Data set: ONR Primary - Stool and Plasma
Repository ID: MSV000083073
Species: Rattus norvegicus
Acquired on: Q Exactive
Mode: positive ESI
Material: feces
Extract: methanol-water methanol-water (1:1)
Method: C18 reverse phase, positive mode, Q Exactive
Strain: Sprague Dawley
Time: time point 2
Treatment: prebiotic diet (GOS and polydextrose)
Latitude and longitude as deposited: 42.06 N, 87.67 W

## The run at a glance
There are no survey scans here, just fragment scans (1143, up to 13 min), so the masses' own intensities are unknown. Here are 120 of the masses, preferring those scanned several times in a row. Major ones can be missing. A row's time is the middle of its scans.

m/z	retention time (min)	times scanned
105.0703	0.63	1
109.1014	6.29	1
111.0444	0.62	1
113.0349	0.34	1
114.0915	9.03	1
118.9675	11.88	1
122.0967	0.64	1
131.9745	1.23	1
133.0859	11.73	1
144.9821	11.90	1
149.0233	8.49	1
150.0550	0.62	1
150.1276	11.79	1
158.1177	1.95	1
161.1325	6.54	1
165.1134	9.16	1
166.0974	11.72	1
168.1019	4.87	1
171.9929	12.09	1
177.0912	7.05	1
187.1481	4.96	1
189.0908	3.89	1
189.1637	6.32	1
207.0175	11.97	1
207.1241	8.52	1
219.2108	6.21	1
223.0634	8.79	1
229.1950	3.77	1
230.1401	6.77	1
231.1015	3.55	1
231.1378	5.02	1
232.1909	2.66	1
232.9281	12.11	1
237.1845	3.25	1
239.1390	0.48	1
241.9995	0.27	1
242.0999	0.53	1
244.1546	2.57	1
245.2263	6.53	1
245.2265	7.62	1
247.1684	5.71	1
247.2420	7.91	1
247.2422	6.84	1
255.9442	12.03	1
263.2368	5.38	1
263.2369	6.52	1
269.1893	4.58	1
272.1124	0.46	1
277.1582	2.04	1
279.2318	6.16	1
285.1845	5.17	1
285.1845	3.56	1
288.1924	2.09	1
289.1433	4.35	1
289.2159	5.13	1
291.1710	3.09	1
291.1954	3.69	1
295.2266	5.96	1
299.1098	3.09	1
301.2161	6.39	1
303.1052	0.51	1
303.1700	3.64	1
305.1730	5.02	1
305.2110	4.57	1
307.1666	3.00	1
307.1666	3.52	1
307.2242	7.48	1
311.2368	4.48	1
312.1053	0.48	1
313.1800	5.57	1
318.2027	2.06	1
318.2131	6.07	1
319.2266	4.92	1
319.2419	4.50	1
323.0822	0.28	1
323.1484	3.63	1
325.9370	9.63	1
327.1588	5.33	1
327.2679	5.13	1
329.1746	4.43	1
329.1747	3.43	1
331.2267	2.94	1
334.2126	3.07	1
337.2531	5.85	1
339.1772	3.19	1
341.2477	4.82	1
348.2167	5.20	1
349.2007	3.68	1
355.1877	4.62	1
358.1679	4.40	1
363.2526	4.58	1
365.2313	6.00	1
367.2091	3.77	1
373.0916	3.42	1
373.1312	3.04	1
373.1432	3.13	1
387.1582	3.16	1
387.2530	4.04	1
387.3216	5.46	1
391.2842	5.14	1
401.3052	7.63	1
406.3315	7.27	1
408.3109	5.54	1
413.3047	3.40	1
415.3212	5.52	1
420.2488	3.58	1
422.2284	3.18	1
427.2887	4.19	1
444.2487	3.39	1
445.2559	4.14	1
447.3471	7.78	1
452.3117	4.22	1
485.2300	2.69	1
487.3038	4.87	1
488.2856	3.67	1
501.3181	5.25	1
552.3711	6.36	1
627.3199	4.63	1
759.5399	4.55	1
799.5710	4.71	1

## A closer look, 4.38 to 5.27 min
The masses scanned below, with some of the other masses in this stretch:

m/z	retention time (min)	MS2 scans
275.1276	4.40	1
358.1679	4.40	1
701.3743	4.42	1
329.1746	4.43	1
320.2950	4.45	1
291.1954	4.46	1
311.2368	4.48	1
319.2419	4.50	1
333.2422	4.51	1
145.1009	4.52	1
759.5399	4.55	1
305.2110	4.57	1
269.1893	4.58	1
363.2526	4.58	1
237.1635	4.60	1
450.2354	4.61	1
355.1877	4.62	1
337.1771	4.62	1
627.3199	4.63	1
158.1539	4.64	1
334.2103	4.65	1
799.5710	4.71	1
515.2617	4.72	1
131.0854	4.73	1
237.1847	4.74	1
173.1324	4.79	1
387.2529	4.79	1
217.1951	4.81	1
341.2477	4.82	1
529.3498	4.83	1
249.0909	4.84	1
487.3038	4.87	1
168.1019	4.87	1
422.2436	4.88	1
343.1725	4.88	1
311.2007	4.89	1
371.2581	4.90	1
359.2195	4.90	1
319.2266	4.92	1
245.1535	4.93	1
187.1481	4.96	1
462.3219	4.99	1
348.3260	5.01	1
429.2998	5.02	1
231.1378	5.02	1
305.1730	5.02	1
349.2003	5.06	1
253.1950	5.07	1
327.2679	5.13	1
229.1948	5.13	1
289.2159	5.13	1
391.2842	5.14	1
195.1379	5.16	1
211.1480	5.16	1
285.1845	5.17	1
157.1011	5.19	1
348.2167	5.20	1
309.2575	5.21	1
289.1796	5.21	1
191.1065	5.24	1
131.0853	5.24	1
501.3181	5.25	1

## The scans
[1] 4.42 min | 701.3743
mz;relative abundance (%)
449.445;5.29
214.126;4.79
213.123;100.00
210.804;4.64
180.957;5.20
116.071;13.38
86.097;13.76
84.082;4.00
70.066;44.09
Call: Fragments with one fitting formula: 116.071 C5H10NO2+, 86.097 C5H12N+.

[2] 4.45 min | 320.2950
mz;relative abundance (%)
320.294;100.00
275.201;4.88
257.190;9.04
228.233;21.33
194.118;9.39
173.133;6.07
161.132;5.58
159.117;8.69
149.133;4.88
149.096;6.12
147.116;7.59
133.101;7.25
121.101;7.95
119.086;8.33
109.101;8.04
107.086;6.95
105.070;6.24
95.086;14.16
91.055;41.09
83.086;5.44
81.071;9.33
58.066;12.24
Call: Fragments: 228.233 C14H30NO+, 159.117 C12H15+, 95.086 C7H11+, 91.055 C7H7+, 81.071 C6H9+, 58.066 C3H8N+. Tentative composition C21H38NO+. Estimated probability 0.80.
Structure candidates for C21H37NO [M+H]+, most likely first:
  Funtumidine, CC(O)C1CCC2C3CCC4CC(N)CCC4(C)C3CCC12C (0.15)
  CN(C)C1CCC2C3CCC4CC(O)CCC4(C)C3CCC21C (0.08)
  CC(N)C1CCC2C3CCC4CC(O)CCC4(C)C3CCC12C (0.06)
  none of these (0.71)

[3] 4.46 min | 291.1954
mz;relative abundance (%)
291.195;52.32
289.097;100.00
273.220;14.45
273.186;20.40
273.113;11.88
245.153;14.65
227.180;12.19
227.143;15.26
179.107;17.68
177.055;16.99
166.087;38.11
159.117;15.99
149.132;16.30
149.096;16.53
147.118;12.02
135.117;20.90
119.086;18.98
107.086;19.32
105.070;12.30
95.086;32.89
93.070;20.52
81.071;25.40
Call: Mass differences fit H2O to 273.186, C2H6O to 245.153, CH2O2 + H2O to 227.180. The ion is C18H27O3+. Estimated probability 0.97.

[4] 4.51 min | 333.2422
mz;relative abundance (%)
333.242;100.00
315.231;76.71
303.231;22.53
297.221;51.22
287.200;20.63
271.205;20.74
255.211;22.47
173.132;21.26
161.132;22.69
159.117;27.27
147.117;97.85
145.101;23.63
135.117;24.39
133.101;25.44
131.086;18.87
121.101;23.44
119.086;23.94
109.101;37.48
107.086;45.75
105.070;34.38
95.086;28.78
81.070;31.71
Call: Mass differences fit H2O to 315.231, CH2O to 303.231, 2 H2O to 297.221, C2H6O to 287.200. Likely formula C21H32O3 ([M+H]+, ion C21H33O3+). Estimated probability 0.86. Likely class: Steroids and steroid derivatives.

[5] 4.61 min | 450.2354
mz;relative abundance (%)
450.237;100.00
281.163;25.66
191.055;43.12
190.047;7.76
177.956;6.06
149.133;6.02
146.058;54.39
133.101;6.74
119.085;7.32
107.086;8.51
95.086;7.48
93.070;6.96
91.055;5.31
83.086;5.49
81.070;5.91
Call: Fragments with one fitting formula: 133.101 C10H13+, 119.085 C9H11+, 107.086 C8H11+, 95.086 C7H11+, 93.070 C7H9+.

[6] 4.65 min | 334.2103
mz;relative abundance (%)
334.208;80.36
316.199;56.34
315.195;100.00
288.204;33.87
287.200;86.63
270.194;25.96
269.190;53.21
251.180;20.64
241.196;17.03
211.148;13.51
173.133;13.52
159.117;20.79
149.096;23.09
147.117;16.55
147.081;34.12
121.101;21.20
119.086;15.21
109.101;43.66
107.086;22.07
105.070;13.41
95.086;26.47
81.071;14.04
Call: Tentative composition C20H29O4+. What was isolated is the M+1 isotope of that ion. Estimated probability 0.65.

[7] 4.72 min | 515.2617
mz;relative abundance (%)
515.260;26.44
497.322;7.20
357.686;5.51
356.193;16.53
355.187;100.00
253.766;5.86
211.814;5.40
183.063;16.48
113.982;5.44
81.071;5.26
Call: Fragments: 183.063 C7H12NaO4+, 81.071 C6H9+. Tentative composition C27H40NaO8+.

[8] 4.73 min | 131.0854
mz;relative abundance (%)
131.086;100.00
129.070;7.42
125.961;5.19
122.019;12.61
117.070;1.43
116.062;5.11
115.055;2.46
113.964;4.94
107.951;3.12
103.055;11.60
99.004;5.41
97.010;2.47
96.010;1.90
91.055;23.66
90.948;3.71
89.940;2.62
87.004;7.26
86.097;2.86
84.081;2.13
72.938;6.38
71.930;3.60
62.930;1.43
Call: Mass differences fit C2H4 to 103.055. Fragments with one fitting formula: 129.070 C10H9+, 117.070 C9H9+, 115.055 C9H7+, 103.055 C8H7+, 91.055 C7H7+. Possible markers: 91.055 (benzyl or tropylium).

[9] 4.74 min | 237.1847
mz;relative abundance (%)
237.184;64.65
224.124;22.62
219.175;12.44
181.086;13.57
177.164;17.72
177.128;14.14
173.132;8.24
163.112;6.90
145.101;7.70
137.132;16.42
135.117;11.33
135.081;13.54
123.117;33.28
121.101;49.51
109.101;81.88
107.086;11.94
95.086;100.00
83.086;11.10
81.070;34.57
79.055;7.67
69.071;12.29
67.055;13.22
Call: Mass differences fit H2O to 219.175, C2H4O2 to 177.164. Likely formula C15H24O2 ([M+H]+, ion C15H25O2+). Estimated probability 0.70.
Structure candidates for C15H24O2 [M+H]+, most likely first:
  farnesoic acid, CC(C)=CCCC(C)=CCCC(C)=CC(=O)O (0.09)
  Sanghuanglin, C=C1CCCC(C)(C)C1CCC(C)=CC(=O)O (0.05)
  none of these (0.86)

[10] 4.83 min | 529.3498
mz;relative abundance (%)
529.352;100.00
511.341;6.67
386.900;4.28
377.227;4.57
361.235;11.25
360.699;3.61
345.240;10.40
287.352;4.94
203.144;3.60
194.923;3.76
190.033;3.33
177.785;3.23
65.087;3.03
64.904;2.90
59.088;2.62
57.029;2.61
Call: Tentative composition C30H50NaO6+.

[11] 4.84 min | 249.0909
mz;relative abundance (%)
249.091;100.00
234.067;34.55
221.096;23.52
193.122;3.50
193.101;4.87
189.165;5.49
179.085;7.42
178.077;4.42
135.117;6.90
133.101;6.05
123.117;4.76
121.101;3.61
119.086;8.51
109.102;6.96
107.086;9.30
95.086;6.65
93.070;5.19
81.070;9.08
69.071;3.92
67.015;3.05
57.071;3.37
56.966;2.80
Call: Mass differences fit CO to 221.096. The ion is C17H13O2+.

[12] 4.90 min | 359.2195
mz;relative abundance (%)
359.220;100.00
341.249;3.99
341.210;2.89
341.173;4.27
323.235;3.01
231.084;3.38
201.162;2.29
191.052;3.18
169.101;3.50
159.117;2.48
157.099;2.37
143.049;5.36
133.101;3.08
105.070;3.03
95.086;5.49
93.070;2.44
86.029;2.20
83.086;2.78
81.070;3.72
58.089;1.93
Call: Mass differences fit H2O to 341.210. Fragments: 169.101 C13H13+, 143.049 C10H7O+, 95.086 C7H11+, 81.070 C6H9+. Likely formula C20H32O4 ([M+Na]+, ion C20H32NaO4+). Estimated probability 0.78.
Structure candidates for C20H32O4 [M+Na]+, most likely first:
  PGB1, CCCCCC(O)C=CC1=C(CCCCCCC(=O)O)C(=O)CC1 (0.17)
  none of these (0.83)

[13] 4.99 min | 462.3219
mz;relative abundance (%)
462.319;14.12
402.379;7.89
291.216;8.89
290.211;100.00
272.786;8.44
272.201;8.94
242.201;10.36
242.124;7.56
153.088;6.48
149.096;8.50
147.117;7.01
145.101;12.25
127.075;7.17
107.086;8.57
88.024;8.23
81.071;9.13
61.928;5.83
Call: Fragment formulas: 272.201 C18H26NO+, 145.101 C11H13+, 81.071 C6H9+. Tentative composition C27H44NO5+.

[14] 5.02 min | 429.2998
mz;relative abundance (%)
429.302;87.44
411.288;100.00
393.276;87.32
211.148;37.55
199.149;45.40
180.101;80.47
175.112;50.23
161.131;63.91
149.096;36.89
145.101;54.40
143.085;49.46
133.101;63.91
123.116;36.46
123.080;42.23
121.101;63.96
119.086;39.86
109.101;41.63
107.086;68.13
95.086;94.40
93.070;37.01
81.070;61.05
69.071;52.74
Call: The ion is C27H41O4+. Estimated probability 1.00.
Structure candidates for C27H40O4 [M+H]+, most likely first:
  CC(=O)OC1CC2C3(C)CCCC(C)(C)C3CCC2(C)C2CC=C(C=O)C(C=O)C12C (0.15)
  none of these (0.85)

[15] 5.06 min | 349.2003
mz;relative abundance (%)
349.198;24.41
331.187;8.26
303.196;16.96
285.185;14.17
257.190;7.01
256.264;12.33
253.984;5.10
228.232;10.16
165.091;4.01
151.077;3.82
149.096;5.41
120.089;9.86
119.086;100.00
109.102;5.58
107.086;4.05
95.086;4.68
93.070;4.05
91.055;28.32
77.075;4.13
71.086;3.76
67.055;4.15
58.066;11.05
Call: Mass differences fit CH2O2 to 303.196, CH2O2 + H2O to 285.185. Likely formula C20H28O5 ([M+H]+, ion C20H29O5+). A better scan would help confirm this. Estimated probability 0.80.
Structure candidates for C20H28O5 [M+H]+, most likely first:
  Gibberellin A53, C=C1CC23CC1(O)CCC2C1(C)CCCC(C)(C(=O)O)C1C3C(=O)O (0.22)
  none of these (0.78)

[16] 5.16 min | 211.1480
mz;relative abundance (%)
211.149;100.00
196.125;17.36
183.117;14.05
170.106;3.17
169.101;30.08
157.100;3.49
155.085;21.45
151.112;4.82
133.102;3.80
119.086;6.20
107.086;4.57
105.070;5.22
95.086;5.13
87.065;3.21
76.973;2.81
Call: The ion is C16H19+. Estimated probability 1.00.

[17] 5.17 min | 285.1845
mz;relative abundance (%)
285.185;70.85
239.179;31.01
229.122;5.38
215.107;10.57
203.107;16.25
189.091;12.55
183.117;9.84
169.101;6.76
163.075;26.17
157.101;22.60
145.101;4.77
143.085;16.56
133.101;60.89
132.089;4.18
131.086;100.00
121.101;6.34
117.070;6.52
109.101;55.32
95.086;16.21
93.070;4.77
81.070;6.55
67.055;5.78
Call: The ion is C19H25O2+. Estimated probability 1.00.

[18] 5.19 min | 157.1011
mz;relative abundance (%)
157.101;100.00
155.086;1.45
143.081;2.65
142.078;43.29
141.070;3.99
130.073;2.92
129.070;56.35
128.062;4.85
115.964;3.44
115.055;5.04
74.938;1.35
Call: Fragment formulas: 141.070 C11H9+, 129.070 C10H9+, 115.055 C9H7+. The ion is C12H13+. Estimated probability 1.00.

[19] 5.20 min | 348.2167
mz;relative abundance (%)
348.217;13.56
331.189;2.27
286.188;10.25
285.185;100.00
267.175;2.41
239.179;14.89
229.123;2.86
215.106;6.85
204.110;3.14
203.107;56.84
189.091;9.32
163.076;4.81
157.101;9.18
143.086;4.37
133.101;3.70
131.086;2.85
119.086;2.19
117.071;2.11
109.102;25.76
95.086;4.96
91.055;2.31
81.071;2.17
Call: The ion is C20H30NO4+. Estimated probability 1.00. Likely class: Prenol lipids.

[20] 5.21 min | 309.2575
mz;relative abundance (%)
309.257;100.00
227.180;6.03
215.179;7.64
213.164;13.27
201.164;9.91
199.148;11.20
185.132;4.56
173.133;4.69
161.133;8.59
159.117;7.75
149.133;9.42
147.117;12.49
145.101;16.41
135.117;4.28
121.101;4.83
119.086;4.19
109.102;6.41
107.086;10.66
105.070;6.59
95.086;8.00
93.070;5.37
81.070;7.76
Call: The ion is C23H33+. This ion alone may not settle the call. Estimated probability 0.95.

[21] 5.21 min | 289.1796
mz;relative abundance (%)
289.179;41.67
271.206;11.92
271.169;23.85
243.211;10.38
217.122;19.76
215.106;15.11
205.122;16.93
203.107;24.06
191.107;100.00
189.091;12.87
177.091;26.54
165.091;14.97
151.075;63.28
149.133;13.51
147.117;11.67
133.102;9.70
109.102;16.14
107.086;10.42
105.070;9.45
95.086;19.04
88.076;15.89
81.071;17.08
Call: Fragment formulas: 203.107 C13H15O2+, 191.107 C12H15O2+, 177.091 C11H13O2+, 151.075 C9H11O2+. The ion is C18H25O3+. Estimated probability 0.99.

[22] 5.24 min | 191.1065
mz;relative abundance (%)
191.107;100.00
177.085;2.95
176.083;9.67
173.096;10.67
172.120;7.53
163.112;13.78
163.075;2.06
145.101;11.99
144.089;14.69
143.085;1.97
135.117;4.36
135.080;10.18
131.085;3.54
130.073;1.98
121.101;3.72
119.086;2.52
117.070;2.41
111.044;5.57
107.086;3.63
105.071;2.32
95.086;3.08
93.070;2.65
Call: Mass differences fit H2O to 173.096, CO to 163.112, CH2O2 to 145.101, C2H4O2 to 131.085. The ion is C12H15O2+. Estimated probability 0.99.

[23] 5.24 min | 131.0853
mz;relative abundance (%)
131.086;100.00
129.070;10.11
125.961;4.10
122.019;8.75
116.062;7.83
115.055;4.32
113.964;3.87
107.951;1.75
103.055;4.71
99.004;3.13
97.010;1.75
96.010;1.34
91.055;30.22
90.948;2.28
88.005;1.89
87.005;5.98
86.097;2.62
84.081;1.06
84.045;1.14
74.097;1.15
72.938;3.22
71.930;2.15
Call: Assigned product ions: 115.055 C9H7+, 103.055 C8H7+, 91.055 C7H7+. The ion is C10H11+. Estimated probability 0.94.

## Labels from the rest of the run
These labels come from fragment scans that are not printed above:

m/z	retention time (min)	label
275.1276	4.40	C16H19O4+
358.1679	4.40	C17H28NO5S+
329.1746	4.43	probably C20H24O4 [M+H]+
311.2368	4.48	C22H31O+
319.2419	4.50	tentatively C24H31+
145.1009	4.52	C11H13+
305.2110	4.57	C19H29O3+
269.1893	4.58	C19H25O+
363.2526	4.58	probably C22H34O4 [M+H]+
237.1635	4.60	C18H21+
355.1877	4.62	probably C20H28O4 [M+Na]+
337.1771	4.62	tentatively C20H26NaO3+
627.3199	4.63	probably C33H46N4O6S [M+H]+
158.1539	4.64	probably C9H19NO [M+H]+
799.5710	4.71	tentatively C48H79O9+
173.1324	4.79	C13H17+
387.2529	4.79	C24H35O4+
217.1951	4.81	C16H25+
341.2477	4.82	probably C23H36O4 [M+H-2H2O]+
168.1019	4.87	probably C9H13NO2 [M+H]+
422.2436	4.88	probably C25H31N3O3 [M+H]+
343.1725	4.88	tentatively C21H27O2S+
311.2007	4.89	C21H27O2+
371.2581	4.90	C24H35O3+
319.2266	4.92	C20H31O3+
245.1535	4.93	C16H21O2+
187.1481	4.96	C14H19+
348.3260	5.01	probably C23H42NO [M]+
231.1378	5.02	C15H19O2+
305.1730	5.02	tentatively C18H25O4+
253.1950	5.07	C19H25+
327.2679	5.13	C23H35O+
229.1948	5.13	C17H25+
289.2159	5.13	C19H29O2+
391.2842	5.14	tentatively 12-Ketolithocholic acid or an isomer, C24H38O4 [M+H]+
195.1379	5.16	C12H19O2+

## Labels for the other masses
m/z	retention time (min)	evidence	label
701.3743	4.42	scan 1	no label
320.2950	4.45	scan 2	tentatively C21H38NO+
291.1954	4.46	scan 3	C18H27O3+
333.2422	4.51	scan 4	probably C21H32O3 [M+H]+
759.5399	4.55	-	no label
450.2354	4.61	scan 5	no label
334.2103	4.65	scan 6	perhaps an isotope peak of C20H29O4+
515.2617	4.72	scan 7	tentatively C27H40NaO8+
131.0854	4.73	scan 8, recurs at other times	no label (perhaps background, or a peak's tail)
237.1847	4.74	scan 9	probably C15H24O2 [M+H]+
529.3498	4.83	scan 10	tentatively C30H50NaO6+
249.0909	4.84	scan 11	probably C17H13O2+
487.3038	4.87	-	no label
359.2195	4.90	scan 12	probably C20H32O4 [M+Na]+
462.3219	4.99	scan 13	tentatively C27H44NO5+
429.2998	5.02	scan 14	C27H41O4+
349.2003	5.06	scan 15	probably C20H28O5 [M+H]+
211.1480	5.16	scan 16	C16H19+
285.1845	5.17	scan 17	C19H25O2+
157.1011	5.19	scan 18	C12H13+
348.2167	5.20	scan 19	C20H30NO4+
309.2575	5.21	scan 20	probably C23H33+
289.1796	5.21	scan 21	C18H25O3+
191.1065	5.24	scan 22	C12H15O2+
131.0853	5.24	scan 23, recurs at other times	C10H11+ (perhaps background, or a peak's tail)
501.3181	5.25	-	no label